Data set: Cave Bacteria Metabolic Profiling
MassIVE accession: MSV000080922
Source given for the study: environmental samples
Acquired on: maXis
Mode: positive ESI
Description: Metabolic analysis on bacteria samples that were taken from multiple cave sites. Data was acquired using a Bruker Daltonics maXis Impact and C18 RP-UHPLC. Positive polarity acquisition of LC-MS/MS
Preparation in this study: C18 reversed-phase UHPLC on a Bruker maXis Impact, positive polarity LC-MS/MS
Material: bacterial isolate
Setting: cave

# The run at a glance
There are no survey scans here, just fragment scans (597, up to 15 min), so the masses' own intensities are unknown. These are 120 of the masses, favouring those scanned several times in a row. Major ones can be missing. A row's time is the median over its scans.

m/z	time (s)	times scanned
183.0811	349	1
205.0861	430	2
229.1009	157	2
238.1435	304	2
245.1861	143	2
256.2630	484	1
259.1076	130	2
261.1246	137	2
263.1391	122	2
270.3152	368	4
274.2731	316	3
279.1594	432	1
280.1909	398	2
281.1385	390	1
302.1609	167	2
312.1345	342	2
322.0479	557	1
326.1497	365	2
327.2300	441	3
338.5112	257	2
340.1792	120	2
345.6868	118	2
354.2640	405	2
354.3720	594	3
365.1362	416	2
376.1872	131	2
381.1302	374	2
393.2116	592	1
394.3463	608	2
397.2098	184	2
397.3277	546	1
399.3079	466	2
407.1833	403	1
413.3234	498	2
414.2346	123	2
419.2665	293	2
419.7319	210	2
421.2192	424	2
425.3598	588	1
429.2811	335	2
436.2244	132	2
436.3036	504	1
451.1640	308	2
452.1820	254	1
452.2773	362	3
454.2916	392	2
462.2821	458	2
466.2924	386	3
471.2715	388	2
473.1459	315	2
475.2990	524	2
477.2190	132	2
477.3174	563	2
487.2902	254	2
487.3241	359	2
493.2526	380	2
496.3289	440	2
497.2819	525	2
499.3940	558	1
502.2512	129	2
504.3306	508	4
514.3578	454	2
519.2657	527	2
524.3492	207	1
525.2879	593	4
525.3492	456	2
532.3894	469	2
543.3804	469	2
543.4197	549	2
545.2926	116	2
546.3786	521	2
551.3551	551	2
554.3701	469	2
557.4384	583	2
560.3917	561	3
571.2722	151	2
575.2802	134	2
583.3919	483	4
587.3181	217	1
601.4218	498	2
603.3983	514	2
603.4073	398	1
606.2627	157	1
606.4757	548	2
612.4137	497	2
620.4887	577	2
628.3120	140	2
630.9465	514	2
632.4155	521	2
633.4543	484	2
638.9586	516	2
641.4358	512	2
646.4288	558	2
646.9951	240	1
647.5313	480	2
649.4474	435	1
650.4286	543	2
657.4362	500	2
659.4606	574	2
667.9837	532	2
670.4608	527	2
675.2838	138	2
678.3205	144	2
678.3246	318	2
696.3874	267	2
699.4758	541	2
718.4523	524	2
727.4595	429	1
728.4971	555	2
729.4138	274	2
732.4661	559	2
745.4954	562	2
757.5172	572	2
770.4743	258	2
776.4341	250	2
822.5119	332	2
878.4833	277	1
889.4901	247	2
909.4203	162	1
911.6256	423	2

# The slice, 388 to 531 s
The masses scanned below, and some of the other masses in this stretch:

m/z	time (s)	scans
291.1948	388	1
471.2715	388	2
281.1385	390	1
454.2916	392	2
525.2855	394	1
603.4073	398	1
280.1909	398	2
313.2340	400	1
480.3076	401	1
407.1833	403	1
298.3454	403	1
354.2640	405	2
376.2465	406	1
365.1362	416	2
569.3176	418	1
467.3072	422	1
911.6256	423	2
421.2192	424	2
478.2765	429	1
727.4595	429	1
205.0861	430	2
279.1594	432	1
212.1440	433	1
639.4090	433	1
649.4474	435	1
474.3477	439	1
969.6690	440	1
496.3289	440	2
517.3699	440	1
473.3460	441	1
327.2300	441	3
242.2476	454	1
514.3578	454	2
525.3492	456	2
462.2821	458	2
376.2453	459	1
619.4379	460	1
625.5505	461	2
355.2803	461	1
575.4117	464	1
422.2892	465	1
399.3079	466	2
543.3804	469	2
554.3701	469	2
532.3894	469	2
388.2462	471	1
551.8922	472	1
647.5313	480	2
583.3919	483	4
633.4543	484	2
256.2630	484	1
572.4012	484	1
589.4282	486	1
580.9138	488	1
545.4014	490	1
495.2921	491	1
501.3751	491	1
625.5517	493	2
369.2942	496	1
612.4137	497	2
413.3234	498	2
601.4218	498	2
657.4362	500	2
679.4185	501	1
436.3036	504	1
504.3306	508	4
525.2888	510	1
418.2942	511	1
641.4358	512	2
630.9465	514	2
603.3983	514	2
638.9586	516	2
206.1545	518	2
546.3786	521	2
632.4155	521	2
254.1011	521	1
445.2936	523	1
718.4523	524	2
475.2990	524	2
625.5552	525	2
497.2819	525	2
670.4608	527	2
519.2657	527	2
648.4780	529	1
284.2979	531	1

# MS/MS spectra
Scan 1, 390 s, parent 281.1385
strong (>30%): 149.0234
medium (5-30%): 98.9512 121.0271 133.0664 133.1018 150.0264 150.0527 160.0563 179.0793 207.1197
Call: Fragments: 149.0234 C8H5O3+, 121.0271 C7H5O2+. The ion is C15H21O5+. (p = 0.97) Likely class: Benzene and substituted derivatives.

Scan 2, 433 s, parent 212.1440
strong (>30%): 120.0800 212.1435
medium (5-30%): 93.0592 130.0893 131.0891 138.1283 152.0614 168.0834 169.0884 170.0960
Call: Precursor loses C3H6 to 170.0960. Fragment formulas: 170.0960 C12H12N+, 120.0800 C8H10N+. C15H18N+; most likely C15H17N as [M+H]+. No structure assigned. (p = 0.79).
Possible structures for C15H17N [M+H]+ (probability):
- N-phenyl-4-propan-2-ylaniline, CC(C)c1ccc(Nc2ccccc2)cc1 (19%)
- something else (81%)

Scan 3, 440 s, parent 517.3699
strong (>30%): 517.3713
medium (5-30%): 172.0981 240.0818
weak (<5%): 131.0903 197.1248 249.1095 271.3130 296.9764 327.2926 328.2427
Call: Tentative composition C26H54NaO8+. This ion alone may not settle the call.

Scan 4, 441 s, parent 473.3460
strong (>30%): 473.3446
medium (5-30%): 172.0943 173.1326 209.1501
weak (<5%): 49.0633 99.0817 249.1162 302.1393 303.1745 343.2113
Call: No confident match or formula.

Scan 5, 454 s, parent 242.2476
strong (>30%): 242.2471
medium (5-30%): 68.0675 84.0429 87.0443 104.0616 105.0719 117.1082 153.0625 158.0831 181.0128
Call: The ion is C15H32NO+. A better scan would help confirm this. Much of the strong signal is not assigned to this ion.

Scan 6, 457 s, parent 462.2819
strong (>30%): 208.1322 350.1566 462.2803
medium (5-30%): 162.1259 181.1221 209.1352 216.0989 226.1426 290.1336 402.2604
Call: Precursor loses C2H4O2 to 402.2604.

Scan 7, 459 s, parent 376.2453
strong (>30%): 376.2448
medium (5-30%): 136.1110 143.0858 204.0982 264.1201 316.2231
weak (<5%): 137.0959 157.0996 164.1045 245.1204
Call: Precursor loses C2H4O2 to 316.2231. Tentative composition C20H35NNaO4+. A better scan would help confirm this. (p = 0.78)

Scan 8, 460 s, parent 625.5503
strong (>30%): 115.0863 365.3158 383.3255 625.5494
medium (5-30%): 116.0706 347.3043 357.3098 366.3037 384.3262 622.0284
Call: Peaks explained: 383.3255 C22H43N2O3+, 365.3158 C22H41N2O2+, 115.0863 C5H11N2O+. C37H73N2O5+; most likely C37H72N2O5 as [M+H]+. No structure assigned. (p = 0.97). Likely class: Carboxylic acids and derivatives.
Possible structures for C37H72N2O5 [M+H]+ (probability):
- Ornithine-containing lipid, CC(C)CCCCCCCCCCCC(=O)OC(CCCCCCCCCCCC(C)C)CC(=O)NC(CCCN)C(=O)O (13%)
- something else (87%)

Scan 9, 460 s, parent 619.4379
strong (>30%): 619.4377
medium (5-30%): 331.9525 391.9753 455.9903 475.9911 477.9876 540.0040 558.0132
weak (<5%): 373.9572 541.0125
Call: Tentative composition C31H64NaO10+. This ion alone may not settle the call.

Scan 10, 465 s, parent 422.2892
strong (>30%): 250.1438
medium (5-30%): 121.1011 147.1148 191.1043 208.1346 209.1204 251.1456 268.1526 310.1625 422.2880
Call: Tentative composition C24H40NO5+. A better scan would help confirm this. (p = 0.79)

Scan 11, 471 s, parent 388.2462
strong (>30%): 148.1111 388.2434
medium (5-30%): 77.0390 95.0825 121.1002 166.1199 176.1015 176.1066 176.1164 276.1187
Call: No annotation.

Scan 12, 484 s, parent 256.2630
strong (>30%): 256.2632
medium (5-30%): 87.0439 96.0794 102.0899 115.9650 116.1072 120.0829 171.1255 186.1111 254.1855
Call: Tentative composition C16H34NO+. A better scan would help confirm this.

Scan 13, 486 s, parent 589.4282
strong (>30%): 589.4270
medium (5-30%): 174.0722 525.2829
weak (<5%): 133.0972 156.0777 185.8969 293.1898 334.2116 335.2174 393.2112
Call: Tentative composition C30H62NaO9+. This ion alone may not settle the call.

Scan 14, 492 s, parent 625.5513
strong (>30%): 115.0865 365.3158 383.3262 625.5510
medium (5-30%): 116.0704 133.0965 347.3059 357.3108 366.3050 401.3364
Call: Fragments: 401.3364 C22H45N2O4+, 383.3262 C22H43N2O3+, 365.3158 C22H41N2O2+, 357.3108 C20H41N2O3+, 116.0704 C5H10NO2+, 115.0865 C5H11N2O+. C37H73N2O5+; most likely C37H72N2O5 as [M+H]+. No structure assigned. (p = 0.98). Likely class: Carboxylic acids and derivatives.
Possible structures for C37H72N2O5 [M+H]+ (probability):
- Ornithine-containing lipid, CC(C)CCCCCCCCCCCC(=O)OC(CCCCCCCCCCCC(C)C)CC(=O)NC(CCCN)C(=O)O (13%)
- something else (87%)

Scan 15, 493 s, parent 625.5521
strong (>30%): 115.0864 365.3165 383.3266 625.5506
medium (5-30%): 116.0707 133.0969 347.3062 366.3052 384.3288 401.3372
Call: Fragments: 401.3372 C22H45N2O4+, 383.3266 C22H43N2O3+, 365.3165 C22H41N2O2+, 133.0969 C5H13N2O2+, 116.0707 C5H10NO2+, 115.0864 C5H11N2O+. C37H73N2O5+; most likely C37H72N2O5 as [M+H]+. No structure assigned. (p = 0.97). Likely class: Carboxylic acids and derivatives.
Possible structures for C37H72N2O5 [M+H]+ (probability):
- Ornithine-containing lipid, CC(C)CCCCCCCCCCCC(=O)OC(CCCCCCCCCCCC(C)C)CC(=O)NC(CCCN)C(=O)O (13%)
- something else (87%)

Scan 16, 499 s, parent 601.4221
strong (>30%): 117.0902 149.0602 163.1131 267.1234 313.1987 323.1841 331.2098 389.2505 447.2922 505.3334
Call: Formula candidates: C33H62O7P+ 0.35.

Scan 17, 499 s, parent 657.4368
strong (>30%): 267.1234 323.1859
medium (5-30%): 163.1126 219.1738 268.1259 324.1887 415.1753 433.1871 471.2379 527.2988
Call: Assigned product ions: 323.1859 C18H27O5+, 267.1234 C14H19O5+. [M+H]+ of C39H60O8; best candidate, uncertain: CC(C)(C)c1cc(CCC(=O)OCC(CO)(CO)COC(=O)CCc2cc(C(C)(C)C)c(O)c(C(C)(C)C)c2)cc(C(C)(C)C)c1O. (p = 0.65). Likely class: Benzene and substituted derivatives.
Possible structures for C39H60O8 [M+H]+ (probability):
- CC(C)(C)c1cc(CCC(=O)OCC(CO)(CO)COC(=O)CCc2cc(C(C)(C)C)c(O)c(C(C)(C)C)c2)cc(C(C)(C)C)c1O (65%)
- CC(C)(C)c1cc(CCC(=O)OCC(C)(COC(=O)CCc2cc(C(C)(C)C)c(O)c(C(C)(C)C)c2)C(O)O)cc(C(C)(C)C)c1O (7%)
- something else (28%)

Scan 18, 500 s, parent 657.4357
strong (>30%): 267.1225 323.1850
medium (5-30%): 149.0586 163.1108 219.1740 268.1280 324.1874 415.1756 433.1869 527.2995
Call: Fragments: 527.2995 C31H43O7+, 415.1756 C23H27O7+, 323.1850 C18H27O5+, 267.1225 C14H19O5+, 219.1740 C15H23O+, 163.1108 C11H15O+. [M+H]+ of C39H60O8; best candidate, uncertain: CC(C)(C)c1cc(CCC(=O)OCC(CO)(CO)COC(=O)CCc2cc(C(C)(C)C)c(O)c(C(C)(C)C)c2)cc(C(C)(C)C)c1O. (p = 0.63). Likely class: Benzene and substituted derivatives.
Possible structures for C39H60O8 [M+H]+ (probability):
- CC(C)(C)c1cc(CCC(=O)OCC(CO)(CO)COC(=O)CCc2cc(C(C)(C)C)c(O)c(C(C)(C)C)c2)cc(C(C)(C)C)c1O (63%)
- CC(C)(C)c1cc(CCC(=O)OCC(C)(COC(=O)CCc2cc(C(C)(C)C)c(O)c(C(C)(C)C)c2)C(O)O)cc(C(C)(C)C)c1O (7%)
- something else (30%)

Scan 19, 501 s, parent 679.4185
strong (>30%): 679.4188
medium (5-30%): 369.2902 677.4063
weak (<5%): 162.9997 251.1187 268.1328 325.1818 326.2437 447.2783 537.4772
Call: Appears at about the same time as scan 17, and together they fit one molecule, C39H60O8, as [M+H]+ there and [M+Na]+ here. That would make the ion C39H60NaO8+.

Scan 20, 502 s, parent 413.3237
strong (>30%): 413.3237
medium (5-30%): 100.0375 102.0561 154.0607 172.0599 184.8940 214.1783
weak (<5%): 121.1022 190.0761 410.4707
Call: Low-mass fragments fit 121.1022 C9H13+, 102.0561 C4H8NO2+.

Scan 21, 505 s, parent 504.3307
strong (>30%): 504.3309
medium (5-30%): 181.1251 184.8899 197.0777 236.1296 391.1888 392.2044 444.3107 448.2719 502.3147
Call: Precursor loses C4H8 to 448.2719, C2H4O2 to 444.3107. Tentative composition C27H47NNaO6+. A better scan would help confirm this.

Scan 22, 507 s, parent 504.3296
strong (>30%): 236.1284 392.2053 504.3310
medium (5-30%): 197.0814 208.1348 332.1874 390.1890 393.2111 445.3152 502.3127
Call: C27H47NNaO6+; most likely C27H47NO6 as [M+Na]+. No structure assigned. A better scan would help confirm this. (p = 0.82)

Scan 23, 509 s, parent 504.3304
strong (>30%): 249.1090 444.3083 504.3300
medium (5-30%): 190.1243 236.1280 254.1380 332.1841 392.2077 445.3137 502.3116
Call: Precursor loses C2H4O2 to 444.3083. C27H47NNaO6+; most likely C27H47NO6 as [M+Na]+. No structure assigned. A better scan would help confirm this. (p = 0.84)

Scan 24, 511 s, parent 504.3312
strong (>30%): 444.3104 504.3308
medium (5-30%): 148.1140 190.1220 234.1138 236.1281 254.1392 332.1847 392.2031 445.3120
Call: Precursor loses C2H4O2 to 444.3104. Fragments: 392.2031 C19H31NNaO6+, 332.1847 C17H27NNaO4+. Tentative composition C27H47NNaO6+. (p = 0.61)

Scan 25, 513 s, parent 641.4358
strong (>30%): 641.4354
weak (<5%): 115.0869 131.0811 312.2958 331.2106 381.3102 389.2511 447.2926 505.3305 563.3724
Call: Low-mass fragments fit 115.0869 C5H11N2O+.

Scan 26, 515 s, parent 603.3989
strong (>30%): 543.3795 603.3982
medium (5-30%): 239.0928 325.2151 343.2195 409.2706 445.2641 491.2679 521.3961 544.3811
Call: Precursor loses C2H4O2 to 543.3795.

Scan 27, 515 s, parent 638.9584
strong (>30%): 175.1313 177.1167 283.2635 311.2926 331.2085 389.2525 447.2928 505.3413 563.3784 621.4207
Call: No confident match or formula.

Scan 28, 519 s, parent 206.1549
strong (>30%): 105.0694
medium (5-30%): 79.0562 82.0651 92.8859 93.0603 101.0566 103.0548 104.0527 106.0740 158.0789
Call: Assigned ions: 105.0694 C8H9+, 103.0548 C8H7+. Tentative composition C13H20NO+. (p = 0.62)

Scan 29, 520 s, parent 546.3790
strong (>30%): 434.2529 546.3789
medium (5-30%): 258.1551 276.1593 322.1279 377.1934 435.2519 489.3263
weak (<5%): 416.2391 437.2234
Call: Formula candidates: C32H52NO6+ 0.27.

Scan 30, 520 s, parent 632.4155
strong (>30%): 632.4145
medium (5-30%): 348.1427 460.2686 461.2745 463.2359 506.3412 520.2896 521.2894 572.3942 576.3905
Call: Precursor loses C2H4O2 to 572.3942. Tentative composition C34H59NNaO8+. A better scan would help confirm this. (p = 0.73)

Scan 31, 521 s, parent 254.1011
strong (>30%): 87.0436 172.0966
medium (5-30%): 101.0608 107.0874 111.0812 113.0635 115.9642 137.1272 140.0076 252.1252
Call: Formula candidates: C12H16NO5+ 0.53. If C12H16NO5+: assigned ions: 172.0966 C8H14NO3+, 111.0812 C7H11O+, 107.0874 C8H11+, 101.0608 C5H9O2+, 87.0436 C4H7O2+.

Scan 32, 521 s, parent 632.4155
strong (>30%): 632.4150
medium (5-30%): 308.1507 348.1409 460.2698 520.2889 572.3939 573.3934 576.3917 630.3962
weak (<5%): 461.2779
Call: Precursor loses C2H4O2 to 572.3939. Tentative composition C34H59NNaO8+. A better scan would help confirm this. (p = 0.73)

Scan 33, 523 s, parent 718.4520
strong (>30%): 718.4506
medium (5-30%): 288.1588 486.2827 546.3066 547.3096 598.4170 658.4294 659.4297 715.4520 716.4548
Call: Precursor loses C2H4O2 to 658.4294. Formula candidates: C40H64NO10+ 0.21.

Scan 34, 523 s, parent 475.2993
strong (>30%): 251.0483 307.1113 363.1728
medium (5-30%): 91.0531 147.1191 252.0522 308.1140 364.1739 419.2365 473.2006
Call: Precursor loses C4H8 to 419.2365. Fragment formulas: 419.2365 C24H36O4P+, 363.1728 C20H28O4P+, 307.1113 C16H20O4P+, 91.0531 C7H7+. C28H44O4P+; most likely C28H43O4P as [M+H]+. No structure assigned. (p = 0.87) Likely class: Organic phosphoric acids and derivatives.

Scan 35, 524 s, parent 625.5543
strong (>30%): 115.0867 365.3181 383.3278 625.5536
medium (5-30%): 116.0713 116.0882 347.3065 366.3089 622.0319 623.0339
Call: Assigned ions: 383.3278 C22H43N2O3+, 365.3181 C22H41N2O2+, 115.0867 C5H11N2O+. C37H73N2O5+; most likely C37H72N2O5 as [M+H]+. No structure assigned. (p = 0.96). Likely class: Carboxylic acids and derivatives.
Possible structures for C37H72N2O5 [M+H]+ (probability):
- Ornithine-containing lipid, CC(C)CCCCCCCCCCCC(=O)OC(CCCCCCCCCCCC(C)C)CC(=O)NC(CCCN)C(=O)O (15%)
- CCCCCCCCCCCCCCC(CC(=O)NC(CCCN)C(=O)O)OC(=O)CCCCCCCCCCCC(C)C (in silico) (3%)
- something else (82%)

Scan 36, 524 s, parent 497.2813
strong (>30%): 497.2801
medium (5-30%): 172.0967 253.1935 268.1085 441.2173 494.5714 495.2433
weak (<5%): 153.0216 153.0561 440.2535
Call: Appears at about the same time as scan 34, and together they fit one molecule, C28H43O4P, as [M+H]+ there and [M+Na]+ here. The ion is then C28H43NaO4P+.

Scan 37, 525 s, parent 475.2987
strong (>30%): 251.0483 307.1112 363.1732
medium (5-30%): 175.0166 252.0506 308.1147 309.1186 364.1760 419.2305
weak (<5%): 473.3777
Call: Fragment formulas: 419.2305 C24H36O4P+, 363.1732 C20H28O4P+, 307.1112 C16H20O4P+. C28H44O4P+; most likely C28H43O4P as [M+H]+. No structure assigned. (p = 0.88) Likely class: Organic phosphoric acids and derivatives.

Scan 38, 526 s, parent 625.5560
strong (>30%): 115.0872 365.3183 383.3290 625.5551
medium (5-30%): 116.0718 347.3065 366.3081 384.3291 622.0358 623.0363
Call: Peaks explained: 383.3290 C22H43N2O3+, 365.3183 C22H41N2O2+, 115.0872 C5H11N2O+. C37H73N2O5+; most likely C37H72N2O5 as [M+H]+. No structure assigned. (p = 0.96). Likely class: Carboxylic acids and derivatives.
Possible structures for C37H72N2O5 [M+H]+ (probability):
- Ornithine-containing lipid, CC(C)CCCCCCCCCCCC(=O)OC(CCCCCCCCCCCC(C)C)CC(=O)NC(CCCN)C(=O)O (15%)
- CCCCCCCCCCCCCCC(CC(=O)NC(CCCN)C(=O)O)OC(=O)CCCCCCCCCCCC(C)C (in silico) (3%)
- something else (82%)

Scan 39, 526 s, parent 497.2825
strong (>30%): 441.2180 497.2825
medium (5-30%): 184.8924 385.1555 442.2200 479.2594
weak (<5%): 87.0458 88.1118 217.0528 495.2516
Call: Appears at about the same time as scan 34, and together they fit one molecule, C28H43O4P, as [M+H]+ there and [M+Na]+ here. So this ion is probably C28H43NaO4P+.

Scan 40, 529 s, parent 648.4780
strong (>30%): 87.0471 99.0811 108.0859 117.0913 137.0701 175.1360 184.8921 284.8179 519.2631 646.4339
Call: Tentative composition C36H67NNaO7+. This ion alone may not settle the call.

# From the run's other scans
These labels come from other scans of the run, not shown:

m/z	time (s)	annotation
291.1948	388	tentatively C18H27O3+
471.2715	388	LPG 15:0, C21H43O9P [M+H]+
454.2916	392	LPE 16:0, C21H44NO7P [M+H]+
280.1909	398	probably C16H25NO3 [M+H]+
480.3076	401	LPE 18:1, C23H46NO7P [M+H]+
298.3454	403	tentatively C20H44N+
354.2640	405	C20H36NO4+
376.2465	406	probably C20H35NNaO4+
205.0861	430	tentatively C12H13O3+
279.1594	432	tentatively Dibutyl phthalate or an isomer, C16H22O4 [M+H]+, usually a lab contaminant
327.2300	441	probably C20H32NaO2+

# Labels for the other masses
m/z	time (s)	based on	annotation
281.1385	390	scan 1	C15H21O5+
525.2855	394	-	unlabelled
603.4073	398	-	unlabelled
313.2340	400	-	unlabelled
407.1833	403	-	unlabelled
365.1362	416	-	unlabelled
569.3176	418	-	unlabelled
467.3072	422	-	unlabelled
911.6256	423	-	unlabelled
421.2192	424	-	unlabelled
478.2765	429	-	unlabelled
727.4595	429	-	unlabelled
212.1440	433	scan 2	probably C15H17N [M+H]+
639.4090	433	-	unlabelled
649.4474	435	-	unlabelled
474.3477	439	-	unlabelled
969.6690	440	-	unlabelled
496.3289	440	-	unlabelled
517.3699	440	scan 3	tentatively C26H54NaO8+
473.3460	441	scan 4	unlabelled
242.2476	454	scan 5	probably C15H32NO+ (the spectrum may be mixed)
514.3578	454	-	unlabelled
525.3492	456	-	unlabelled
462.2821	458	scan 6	unlabelled
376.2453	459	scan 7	tentatively C20H35NNaO4+
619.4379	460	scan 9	tentatively C31H64NaO10+
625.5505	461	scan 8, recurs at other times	probably C37H72N2O5 [M+H]+ (perhaps background, or a peak's tail)
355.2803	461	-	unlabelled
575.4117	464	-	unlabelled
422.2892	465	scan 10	tentatively C24H40NO5+
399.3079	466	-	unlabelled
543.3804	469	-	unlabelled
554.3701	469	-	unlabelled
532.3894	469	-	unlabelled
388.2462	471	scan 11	unlabelled
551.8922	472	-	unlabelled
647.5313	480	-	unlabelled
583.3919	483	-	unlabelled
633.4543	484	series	likely an ethoxylated polymer, one of a series 44.026 Da apart in neutral mass
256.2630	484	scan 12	tentatively C16H34NO+
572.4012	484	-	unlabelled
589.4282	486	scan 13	tentatively C30H62NaO9+, in a PEG-type series, so probably a contaminant
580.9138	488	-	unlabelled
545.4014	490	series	likely an ethoxylated polymer, one of a series 44.026 Da apart in neutral mass
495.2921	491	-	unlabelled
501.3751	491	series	likely an ethoxylated polymer, one of a series 44.026 Da apart in neutral mass
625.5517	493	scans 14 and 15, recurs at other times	probably C37H72N2O5 [M+H]+ (perhaps background, or a peak's tail)
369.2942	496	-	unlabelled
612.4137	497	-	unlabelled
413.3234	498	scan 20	unlabelled
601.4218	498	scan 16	unlabelled
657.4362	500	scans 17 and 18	tentatively CC(C)(C)c1cc(CCC(=O)OCC(CO)(CO)COC(=O)CCc2cc(C(C)(C)C)c(O)c(C(C)(C)C)c2)cc(C(C)(C)C)c1O, C39H60O8 [M+H]+, usually a lab contaminant
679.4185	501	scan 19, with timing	probably [M+Na]+ of the molecule that gives 657.4362 (C39H60O8), usually a lab contaminant
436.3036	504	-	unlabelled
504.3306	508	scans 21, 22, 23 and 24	probably C27H47NO6 [M+Na]+
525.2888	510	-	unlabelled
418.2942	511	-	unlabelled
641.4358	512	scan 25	unlabelled
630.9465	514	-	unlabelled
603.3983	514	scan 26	unlabelled
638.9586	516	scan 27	unlabelled
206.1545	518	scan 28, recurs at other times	tentatively C13H20NO+ (perhaps background, or a peak's tail)
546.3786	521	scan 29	unlabelled
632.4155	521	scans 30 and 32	tentatively C34H59NNaO8+
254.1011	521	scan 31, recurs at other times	unlabelled (perhaps background, or a peak's tail)
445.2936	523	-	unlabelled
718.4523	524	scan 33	unlabelled
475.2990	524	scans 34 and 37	probably C28H43O4P [M+H]+
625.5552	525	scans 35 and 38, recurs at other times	probably C37H72N2O5 [M+H]+ (perhaps background, or a peak's tail)
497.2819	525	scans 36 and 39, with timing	probably [M+Na]+ of the molecule that gives 475.2990 (C28H43O4P)
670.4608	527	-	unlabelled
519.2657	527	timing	probably [M+2Na-H]+ of the molecule that gives 475.2990 (C28H43O4P)
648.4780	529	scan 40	tentatively C36H67NNaO7+
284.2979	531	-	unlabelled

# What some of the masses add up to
- At 500 s, 2 masses probably come from one molecule, tentatively CC(C)(C)c1cc(CCC(=O)OCC(CO)(CO)COC(=O)CCc2cc(C(C)(C)C)c(O)c(C(C)(C)C)c2)cc(C(C)(C)C)c1O (C39H60O8), usually a lab contaminant: 657.4362 [M+H]+ and 679.4185 [M+Na]+.
- At 524 s, 3 masses probably come from one molecule, C28H43O4P: 475.2990 [M+H]+, 497.2819 [M+Na]+ and 519.2657 [M+2Na-H]+.